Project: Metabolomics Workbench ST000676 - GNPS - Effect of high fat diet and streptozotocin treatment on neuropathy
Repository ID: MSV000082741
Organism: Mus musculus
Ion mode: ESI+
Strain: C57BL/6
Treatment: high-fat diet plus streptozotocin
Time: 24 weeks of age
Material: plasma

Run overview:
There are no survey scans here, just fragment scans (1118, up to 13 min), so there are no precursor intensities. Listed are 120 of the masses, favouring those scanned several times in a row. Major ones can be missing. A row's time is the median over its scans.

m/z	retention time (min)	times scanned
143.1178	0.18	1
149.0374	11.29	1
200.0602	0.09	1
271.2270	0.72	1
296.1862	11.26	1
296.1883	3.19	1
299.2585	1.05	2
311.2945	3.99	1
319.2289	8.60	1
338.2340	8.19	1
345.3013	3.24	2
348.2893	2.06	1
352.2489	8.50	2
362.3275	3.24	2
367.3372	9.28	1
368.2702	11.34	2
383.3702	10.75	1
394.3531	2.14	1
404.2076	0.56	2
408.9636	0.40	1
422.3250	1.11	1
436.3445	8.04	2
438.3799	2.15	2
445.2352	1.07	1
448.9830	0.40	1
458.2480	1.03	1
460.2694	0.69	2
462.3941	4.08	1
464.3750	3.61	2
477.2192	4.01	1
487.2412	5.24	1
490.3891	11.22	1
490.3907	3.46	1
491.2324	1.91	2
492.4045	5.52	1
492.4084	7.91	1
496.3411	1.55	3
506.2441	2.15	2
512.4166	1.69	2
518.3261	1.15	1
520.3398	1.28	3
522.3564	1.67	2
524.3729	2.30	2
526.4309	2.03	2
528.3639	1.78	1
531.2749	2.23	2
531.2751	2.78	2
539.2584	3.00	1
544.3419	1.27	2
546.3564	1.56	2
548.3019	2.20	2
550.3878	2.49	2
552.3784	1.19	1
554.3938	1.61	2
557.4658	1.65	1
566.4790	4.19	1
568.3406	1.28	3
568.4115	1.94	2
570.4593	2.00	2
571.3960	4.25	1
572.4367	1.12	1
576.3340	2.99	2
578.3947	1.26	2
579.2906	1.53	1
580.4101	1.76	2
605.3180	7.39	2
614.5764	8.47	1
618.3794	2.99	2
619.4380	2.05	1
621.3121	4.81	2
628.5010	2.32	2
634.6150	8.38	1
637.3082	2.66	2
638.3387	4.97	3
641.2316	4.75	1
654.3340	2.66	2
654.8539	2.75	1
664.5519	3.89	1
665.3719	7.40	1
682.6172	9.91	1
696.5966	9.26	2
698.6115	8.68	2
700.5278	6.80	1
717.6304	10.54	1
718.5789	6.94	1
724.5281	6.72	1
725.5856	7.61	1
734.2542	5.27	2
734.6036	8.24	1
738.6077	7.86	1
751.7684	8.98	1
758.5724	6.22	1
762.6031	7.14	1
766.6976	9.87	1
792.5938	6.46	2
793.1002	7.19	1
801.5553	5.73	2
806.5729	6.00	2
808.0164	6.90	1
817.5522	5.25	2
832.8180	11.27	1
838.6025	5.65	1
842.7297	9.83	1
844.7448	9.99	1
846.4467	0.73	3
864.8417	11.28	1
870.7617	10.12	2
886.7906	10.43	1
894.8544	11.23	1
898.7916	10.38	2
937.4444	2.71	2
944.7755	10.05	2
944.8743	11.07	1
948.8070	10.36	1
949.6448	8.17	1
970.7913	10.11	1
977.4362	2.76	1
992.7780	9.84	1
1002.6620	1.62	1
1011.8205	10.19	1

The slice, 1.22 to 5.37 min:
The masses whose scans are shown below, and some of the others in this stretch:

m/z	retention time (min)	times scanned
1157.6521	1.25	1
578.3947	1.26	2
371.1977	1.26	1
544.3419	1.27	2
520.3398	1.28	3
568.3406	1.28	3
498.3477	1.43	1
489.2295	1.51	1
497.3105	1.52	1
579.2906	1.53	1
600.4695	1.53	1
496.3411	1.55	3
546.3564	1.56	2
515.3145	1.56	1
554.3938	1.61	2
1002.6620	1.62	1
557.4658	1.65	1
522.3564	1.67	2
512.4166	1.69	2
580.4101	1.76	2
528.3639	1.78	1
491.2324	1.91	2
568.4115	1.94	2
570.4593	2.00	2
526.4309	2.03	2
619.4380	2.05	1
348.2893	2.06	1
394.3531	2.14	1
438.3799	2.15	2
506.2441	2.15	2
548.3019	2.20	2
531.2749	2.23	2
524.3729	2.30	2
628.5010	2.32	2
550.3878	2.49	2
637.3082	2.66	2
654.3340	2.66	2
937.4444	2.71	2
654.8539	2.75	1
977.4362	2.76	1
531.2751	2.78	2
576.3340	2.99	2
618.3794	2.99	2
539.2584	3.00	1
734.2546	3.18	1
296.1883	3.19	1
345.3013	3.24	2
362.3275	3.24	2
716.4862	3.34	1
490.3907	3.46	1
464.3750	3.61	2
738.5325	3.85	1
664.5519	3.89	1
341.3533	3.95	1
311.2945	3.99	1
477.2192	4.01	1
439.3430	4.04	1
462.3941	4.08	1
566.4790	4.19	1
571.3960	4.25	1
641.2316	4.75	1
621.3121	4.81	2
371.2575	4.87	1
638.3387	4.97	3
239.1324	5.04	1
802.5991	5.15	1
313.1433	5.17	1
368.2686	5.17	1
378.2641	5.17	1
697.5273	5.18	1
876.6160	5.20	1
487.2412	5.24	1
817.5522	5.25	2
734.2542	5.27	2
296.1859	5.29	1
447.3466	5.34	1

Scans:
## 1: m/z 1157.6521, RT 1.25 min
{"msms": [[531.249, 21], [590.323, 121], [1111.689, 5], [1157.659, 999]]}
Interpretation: Ion formula C60H100N2NaO14P2+; adduct and structure open. This ion alone may not settle the call.

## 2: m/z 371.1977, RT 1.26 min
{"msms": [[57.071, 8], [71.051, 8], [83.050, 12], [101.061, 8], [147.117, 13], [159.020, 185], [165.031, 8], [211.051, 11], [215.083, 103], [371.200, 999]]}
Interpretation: Likely metal adduct ion. (p = 0.51)

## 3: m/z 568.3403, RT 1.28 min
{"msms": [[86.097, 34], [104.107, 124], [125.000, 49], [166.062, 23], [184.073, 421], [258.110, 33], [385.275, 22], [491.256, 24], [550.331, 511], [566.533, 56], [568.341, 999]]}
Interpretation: Level 3: LPC 22:6 | C30H50NO7P | [M+H]+.
Assigned peaks: 86.097 = C5H12N+ | 104.107 = C5H14NO+ | 125.000 = C2H6O4P+ | 166.062 = C5H13NO3P+ | 184.073 = C5H15NO4P+ | 385.275 = C25H37O3+ loss of C5H14NO4P | 491.256 = C27H40O6P+ | 550.331 = C30H49NO6P+ loss of H2O | 568.341 = precursor

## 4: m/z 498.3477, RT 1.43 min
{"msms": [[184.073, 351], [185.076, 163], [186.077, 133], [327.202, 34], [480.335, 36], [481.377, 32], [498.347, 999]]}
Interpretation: Ion formula probably C24H51NO7P+. (p = 0.90) Class: Glycerophospholipids. What was isolated is the M+2 isotope of that ion.

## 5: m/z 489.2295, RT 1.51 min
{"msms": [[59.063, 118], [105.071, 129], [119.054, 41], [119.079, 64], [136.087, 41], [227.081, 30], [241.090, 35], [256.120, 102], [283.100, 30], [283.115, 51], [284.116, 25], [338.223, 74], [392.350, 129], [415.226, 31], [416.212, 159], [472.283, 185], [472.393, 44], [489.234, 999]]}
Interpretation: Precursor loses C2H2O3 to 415.226. By mass alone: 105.071 C8H9+. Formula: undetermined. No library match.

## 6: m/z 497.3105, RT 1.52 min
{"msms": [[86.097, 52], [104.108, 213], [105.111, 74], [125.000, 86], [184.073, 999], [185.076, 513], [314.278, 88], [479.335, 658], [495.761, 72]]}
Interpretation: By mass alone: 104.108 C5H14NO+, 86.097 C5H12N+. Formula: undetermined. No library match.

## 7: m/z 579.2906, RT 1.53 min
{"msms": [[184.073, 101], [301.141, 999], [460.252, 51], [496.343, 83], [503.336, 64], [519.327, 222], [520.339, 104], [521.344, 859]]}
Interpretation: Ion formula probably C32H44NaO8+. A better scan would help confirm this.

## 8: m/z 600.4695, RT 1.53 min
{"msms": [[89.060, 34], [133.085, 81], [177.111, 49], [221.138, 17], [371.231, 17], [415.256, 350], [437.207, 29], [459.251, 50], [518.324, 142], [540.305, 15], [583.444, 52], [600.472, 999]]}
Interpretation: [M+NH4]+ of C30H62O10; a weak lead is Polidocanol, CCCCCCCCCCCCOCCOCCOCCOCCOCCOCCOCCOCCOCCO or something close to it. (p = 0.66). Class: Organooxygen compounds.
Assigned peaks: 89.060 = C4H9O2+ | 133.085 = C6H13O3+ | 177.111 = C8H17O4+ | 221.138 = C10H21O5+ | 415.256 = C18H39O10+ loss of C12H27N | 583.444 = C30H63O10+ loss of NH3 | 600.472 = precursor

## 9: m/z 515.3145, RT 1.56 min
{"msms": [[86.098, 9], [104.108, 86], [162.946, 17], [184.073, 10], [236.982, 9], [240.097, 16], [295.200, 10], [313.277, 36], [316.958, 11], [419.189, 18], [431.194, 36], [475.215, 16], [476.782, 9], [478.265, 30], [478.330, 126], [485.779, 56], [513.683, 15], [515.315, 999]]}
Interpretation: By mass alone: 104.108 C5H14NO+, 86.098 C5H12N+. Formula: undetermined. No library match.

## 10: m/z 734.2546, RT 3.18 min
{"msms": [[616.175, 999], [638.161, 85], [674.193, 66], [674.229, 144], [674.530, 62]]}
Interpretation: Precursor loses C2H4O2 to 674.229. Ranked ion formulas (unconfirmed): C31H44NO19+, score 0.09. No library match.

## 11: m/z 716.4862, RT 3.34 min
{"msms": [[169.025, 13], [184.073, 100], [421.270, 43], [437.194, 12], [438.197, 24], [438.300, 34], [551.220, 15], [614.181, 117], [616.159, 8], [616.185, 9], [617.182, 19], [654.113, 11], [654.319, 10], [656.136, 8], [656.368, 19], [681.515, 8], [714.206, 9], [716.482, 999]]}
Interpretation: Ion formula probably C38H71NO9P+. (p = 0.59).
Assigned peaks: 169.025 = C4H10O5P+ | 184.073 = C5H15NO4P+ | 421.270 = C21H42O6P+ | 437.194 = C19H34O9P+ | 438.300 = C21H45NO6P+ | 716.482 = precursor

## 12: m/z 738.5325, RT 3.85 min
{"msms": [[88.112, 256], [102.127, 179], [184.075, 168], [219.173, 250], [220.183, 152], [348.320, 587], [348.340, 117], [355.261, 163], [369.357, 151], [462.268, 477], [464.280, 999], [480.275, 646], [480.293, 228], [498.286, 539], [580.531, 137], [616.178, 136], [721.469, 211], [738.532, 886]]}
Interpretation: By mass alone: 102.127 C6H16N+, 88.112 C5H14N+. Formula: undetermined. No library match.

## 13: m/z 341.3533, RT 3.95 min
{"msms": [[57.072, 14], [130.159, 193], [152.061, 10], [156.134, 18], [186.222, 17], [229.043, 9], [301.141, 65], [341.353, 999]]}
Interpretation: Likely formula C21H44N2O ([M+H]+, ion C21H45N2O+). (p = 0.96).
Assigned peaks: 130.159 = C8H20N+ | 186.222 = C12H28N+ loss of C9H17NO | 341.353 = precursor
Structure candidates for C21H44N2O [M+H]+, most likely first: 1,1-dibutyl-3-dodecylurea, CCCCCCCCCCCCNC(=O)N(CCCC)CCCC, p=0.46 | other, p=0.54

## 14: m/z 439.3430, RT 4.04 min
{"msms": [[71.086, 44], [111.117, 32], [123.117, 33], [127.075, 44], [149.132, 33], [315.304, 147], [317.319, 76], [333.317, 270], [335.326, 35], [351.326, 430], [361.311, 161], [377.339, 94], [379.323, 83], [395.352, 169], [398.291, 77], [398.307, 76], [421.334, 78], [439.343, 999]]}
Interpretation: Ion formula C26H47O5+; adduct and structure open. (p = 0.93).
Assigned peaks: 71.086 = C5H11+ | 111.117 = C8H15+ | 123.117 = C9H15+ | 127.075 = C7H11O2+ | 149.132 = C11H17+ | 315.304 = C23H39+ loss of C3H8O5 | 317.319 = C23H41+ loss of C3H6O5 | 333.317 = C23H41O+ loss of C3H6O4 | 351.326 = C23H43O2+ loss of C3H4O3 | 361.311 = C24H41O2+ loss of C2H6O3 | 377.339 = C25H45O2+ loss of CH2O3 | 379.323 = C24H43O3+ loss of C2H4O2 | 395.352 = C25H47O3+ loss of CO2 | 421.334 = C26H45O4+ loss of H2O | 439.343 = precursor

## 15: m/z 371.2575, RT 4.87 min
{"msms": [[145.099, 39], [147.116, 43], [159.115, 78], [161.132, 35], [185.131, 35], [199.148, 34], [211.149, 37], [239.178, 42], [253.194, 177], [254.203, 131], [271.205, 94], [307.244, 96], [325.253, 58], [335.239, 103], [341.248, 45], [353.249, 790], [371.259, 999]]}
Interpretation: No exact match. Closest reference: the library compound, CC(CCC(=O)O)C1C(O)CC2C3C(O)CC4CC(O)CCC4(C)C3CCC21C ([M+H-2H2O]+ 373.2737), shifted by -2.0157 (-H2). Ion formula C24H35O3+. Treat the relationship as a lead only.
Assigned peaks: 147.116 = C11H15+ | 159.115 = C12H15+ | 161.132 = C12H17+ | 185.131 = C14H17+ loss of C10H18O3 | 199.148 = C15H19+ loss of C9H16O3 | 211.149 = C16H19+ loss of C8H16O3 | 239.178 = C18H23+ loss of C6H12O3 | 253.194 = C19H25+ loss of C5H10O3 | 335.239 = C24H31O+ loss of 2 H2O | 353.249 = C24H33O2+ loss of H2O | 371.259 = precursor

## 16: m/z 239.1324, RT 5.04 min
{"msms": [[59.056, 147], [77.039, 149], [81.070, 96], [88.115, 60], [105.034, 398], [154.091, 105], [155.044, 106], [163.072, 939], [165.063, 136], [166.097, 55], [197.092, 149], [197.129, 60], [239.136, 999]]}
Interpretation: By mass alone: 81.070 C6H9+, 77.039 C6H5+. Formula: undetermined. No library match.

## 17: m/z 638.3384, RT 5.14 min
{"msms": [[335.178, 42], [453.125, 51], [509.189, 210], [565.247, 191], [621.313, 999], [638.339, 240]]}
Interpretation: Ion formula probably C33H54NO7P2+. (p = 0.59).
Assigned peaks: 453.125 = C21H27O7P2+ loss of C12H27N | 509.189 = C25H35O7P2+ loss of C8H19N | 565.247 = C29H43O7P2+ loss of C4H11N | 621.313 = C33H51O7P2+ loss of NH3 | 638.339 = precursor
Structure candidates for C33H50O7P2 [M+NH4]+, most likely first: CC(C)(C)c1ccc(OP2OCC3(CO2)COP(=O)(Oc2ccc(C(C)(C)C)cc2C(C)(C)C)OC3)c(C(C)(C)C)c1, p=0.39 | other, p=0.61

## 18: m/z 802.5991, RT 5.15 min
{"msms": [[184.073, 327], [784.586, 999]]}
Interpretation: A weak lead: PC 36:2;O, C44H84NO9P, [M+H]+. (p = 0.76).
Assigned peaks: 184.073 = C5H15NO4P+ | 784.586 = C44H83NO8P+ loss of H2O

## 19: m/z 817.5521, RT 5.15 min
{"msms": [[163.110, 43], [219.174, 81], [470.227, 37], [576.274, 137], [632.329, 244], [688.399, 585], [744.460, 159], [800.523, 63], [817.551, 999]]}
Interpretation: Ion formula probably C48H73N4O7+. A better scan would help confirm this. (p = 0.65).
Assigned peaks: 219.174 = C15H23O+ | 470.227 = C25H32N3O6+ | 576.274 = C32H38N3O7+ | 632.329 = C36H46N3O7+ loss of C12H27N | 688.399 = C40H54N3O7+ loss of C8H19N | 744.460 = C44H62N3O7+ loss of C4H11N | 800.523 = C48H70N3O7+ loss of NH3 | 817.551 = precursor

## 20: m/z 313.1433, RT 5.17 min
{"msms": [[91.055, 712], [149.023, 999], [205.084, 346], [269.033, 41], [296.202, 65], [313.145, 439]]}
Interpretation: [M+H]+ of C19H20O4; probably Benzyl butyl phthalate, CCCCOC(=O)c1ccccc1C(=O)OCc1ccccc1 or a near isomer. A better scan would help confirm this. (p = 0.82).
Assigned peaks: 91.055 = C7H7+ | 149.023 = C8H5O3+ loss of C11H16O | 313.145 = precursor

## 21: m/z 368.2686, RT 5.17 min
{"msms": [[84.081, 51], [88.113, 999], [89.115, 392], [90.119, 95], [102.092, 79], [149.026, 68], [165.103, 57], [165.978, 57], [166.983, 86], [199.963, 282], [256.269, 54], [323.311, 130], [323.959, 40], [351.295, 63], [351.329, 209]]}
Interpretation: By mass alone: 88.113 C5H14N+, 84.081 C5H10N+. Formula: undetermined. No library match.

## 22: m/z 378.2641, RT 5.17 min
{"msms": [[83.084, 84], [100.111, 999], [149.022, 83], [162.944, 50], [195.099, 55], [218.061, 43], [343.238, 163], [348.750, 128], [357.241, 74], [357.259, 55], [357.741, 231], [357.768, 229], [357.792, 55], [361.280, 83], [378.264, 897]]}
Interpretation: Likely formula C22H35NO4 ([M+H]+, ion C22H36NO4+). (p = 0.84). Class: Benzene and substituted derivatives. A better scan would help confirm this.
Assigned peaks: 100.111 = C6H14N+ | 378.264 = precursor
Structure candidates for C22H35NO4 [M+H]+, most likely first: CCCCCCCCOC(=O)c1ccccc1C(=O)OCCN(CC)CC, p=0.14 | other, p=0.86

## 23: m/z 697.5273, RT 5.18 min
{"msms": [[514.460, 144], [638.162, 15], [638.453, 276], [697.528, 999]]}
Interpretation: Likely the lipid SM 32:1;O2 (C37H75N2O6P, [M+Na]+). (p = 0.87).
Assigned peaks: 638.453 = C34H66NNaO6P+ loss of C3H9N | 697.528 = precursor

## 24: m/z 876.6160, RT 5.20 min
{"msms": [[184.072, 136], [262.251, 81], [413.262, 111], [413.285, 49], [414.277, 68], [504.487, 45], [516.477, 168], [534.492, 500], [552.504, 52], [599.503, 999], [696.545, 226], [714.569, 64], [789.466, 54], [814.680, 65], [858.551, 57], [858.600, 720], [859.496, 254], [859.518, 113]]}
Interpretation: Ion formula probably C46H86NO14+.

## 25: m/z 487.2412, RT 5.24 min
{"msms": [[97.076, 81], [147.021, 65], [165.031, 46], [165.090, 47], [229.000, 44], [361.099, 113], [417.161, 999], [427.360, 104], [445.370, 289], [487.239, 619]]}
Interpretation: Likely formula C24H40O6P2 ([M+H]+, ion C24H41O6P2+). A better scan would help confirm this. (p = 0.71).
Assigned peaks: 147.021 = C5H8O3P+ | 165.090 = C10H13O2+ | 417.161 = C19H31O6P2+ loss of C5H10 | 487.239 = precursor
Structure candidates for C24H40O6P2 [M+H]+, most likely first: CC(C)(C)COP1OCC2(CO1)COP(Oc1ccc(C(C)(C)C)cc1C(C)(C)C)OC2 (in silico), p=0.15 | other, p=0.85

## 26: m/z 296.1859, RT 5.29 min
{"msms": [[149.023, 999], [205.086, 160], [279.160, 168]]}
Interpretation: [M+NH4]+ of C16H22O4; probably Dibutyl phthalate, CCCCOC(=O)c1ccccc1C(=O)OCCCC or a near isomer. (p = 0.90). Class: Benzene and substituted derivatives.
Assigned peaks: 149.023 = C8H5O3+ | 279.160 = C16H23O4+ loss of NH3
Structure candidates for C16H22O4 [M+NH4]+, most likely first: Dibutyl phthalate, CCCCOC(=O)c1ccccc1C(=O)OCCCC, p=0.45 | Diisobutyl phthalate, CC(C)COC(=O)c1ccccc1C(=O)OCC(C)C, p=0.03 | other, p=0.52

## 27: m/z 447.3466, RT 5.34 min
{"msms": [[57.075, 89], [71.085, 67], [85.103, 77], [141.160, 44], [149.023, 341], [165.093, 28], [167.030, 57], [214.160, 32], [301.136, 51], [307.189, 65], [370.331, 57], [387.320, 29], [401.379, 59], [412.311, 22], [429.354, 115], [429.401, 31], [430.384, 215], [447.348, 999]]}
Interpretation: Likely formula C28H46O4 ([M+H]+, ion C28H47O4+).

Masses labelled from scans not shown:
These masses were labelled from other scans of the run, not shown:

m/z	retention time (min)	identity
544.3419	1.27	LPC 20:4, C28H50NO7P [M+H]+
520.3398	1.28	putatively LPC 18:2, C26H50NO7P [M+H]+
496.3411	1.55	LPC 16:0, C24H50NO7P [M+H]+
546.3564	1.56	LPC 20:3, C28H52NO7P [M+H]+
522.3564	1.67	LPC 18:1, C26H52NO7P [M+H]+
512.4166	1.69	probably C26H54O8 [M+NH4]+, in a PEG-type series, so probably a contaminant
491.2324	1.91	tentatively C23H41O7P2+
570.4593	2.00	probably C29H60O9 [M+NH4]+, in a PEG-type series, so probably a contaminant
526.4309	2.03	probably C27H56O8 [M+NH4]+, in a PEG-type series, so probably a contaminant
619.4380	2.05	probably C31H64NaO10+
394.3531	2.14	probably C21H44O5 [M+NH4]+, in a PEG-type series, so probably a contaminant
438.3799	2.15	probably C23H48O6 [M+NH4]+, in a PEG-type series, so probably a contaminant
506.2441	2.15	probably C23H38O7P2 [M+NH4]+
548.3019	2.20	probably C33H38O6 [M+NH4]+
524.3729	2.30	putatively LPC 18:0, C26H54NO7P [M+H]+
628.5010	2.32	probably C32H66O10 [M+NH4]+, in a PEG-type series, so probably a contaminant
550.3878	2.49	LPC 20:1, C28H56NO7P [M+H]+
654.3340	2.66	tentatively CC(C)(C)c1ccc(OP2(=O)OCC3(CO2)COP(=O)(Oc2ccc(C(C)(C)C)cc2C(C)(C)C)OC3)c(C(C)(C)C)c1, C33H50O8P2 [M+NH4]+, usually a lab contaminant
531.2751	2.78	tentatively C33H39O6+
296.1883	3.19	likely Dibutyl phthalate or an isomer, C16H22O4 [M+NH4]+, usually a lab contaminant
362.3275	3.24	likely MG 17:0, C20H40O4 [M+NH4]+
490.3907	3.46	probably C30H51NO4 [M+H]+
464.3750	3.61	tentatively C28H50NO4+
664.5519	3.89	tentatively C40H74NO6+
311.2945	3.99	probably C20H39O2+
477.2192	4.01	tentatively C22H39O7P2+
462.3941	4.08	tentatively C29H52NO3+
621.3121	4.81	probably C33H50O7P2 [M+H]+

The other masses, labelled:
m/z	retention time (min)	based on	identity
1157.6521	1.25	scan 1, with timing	probably [2M+Na]+ of the molecule that gives 568.3406 (LPC 22:6)
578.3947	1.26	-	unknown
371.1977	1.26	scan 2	probably a metal adduct ion
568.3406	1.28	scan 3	LPC 22:6, C30H50NO7P [M+H]+
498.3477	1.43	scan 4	perhaps an isotope peak of C24H51NO7P+
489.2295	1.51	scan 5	unknown
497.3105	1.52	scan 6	unknown
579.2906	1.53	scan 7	tentatively C32H44NaO8+
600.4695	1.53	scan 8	tentatively Polidocanol or an isomer, C30H62O10 [M+NH4]+, usually a lab contaminant
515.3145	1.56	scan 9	unknown
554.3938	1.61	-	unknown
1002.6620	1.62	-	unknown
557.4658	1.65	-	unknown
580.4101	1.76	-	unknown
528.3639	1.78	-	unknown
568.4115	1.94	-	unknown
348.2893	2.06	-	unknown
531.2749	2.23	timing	probably [M+H]+ of the molecule that gives 548.3019 (C33H38O6)
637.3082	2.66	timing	probably [M+H]+ of the molecule that gives 654.3340 (C33H50O8P2), usually a lab contaminant
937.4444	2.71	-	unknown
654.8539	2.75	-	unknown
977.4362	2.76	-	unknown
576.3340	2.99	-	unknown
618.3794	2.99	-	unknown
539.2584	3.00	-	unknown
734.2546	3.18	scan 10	unknown
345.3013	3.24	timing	probably [M+H]+ of the molecule that gives 362.3275 (likely MG 17:0)
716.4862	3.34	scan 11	tentatively C38H71NO9P+
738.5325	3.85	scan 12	unknown
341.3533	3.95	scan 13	probably C21H44N2O [M+H]+
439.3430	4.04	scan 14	C26H47O5+
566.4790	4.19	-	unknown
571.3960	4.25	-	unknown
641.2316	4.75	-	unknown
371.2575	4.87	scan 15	C24H35O3+
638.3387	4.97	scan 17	tentatively C33H54NO7P2+
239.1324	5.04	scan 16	unknown
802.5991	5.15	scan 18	tentatively PC 36:2;O, C44H84NO9P [M+H]+
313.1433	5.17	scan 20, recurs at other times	likely Benzyl butyl phthalate or an isomer, C19H20O4 [M+H]+, usually a lab contaminant (perhaps background, or a peak's tail)
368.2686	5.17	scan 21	unknown
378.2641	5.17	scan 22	probably C22H35NO4 [M+H]+
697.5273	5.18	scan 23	likely SM 32:1;O2, C37H75N2O6P [M+Na]+
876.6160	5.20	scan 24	tentatively C46H86NO14+
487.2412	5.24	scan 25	probably C24H40O6P2 [M+H]+
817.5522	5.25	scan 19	tentatively C48H73N4O7+
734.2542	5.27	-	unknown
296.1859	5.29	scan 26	likely Dibutyl phthalate or an isomer, C16H22O4 [M+NH4]+, usually a lab contaminant
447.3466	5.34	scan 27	probably C28H46O4 [M+H]+

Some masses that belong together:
- At 1.28 min, 2 masses probably come from one molecule, LPC 22:6 (C30H50NO7P): 568.3406 [M+H]+ and 1157.6521 [2M+Na]+.
- At 2.20 min, 2 masses probably come from one molecule, C33H38O6: 548.3019 [M+NH4]+ and 531.2749 [M+H]+.
- At 2.66 min, 2 masses probably come from one molecule, tentatively CC(C)(C)c1ccc(OP2(=O)OCC3(CO2)COP(=O)(Oc2ccc(C(C)(C)C)cc2C(C)(C)C)OC3)c(C(C)(C)C)c1 (C33H50O8P2), usually a lab contaminant: 654.3340 [M+NH4]+ and 637.3082 [M+H]+.
- At 3.24 min, 2 masses probably come from one molecule, likely MG 17:0 (C20H40O4): 362.3275 [M+NH4]+ and 345.3013 [M+H]+.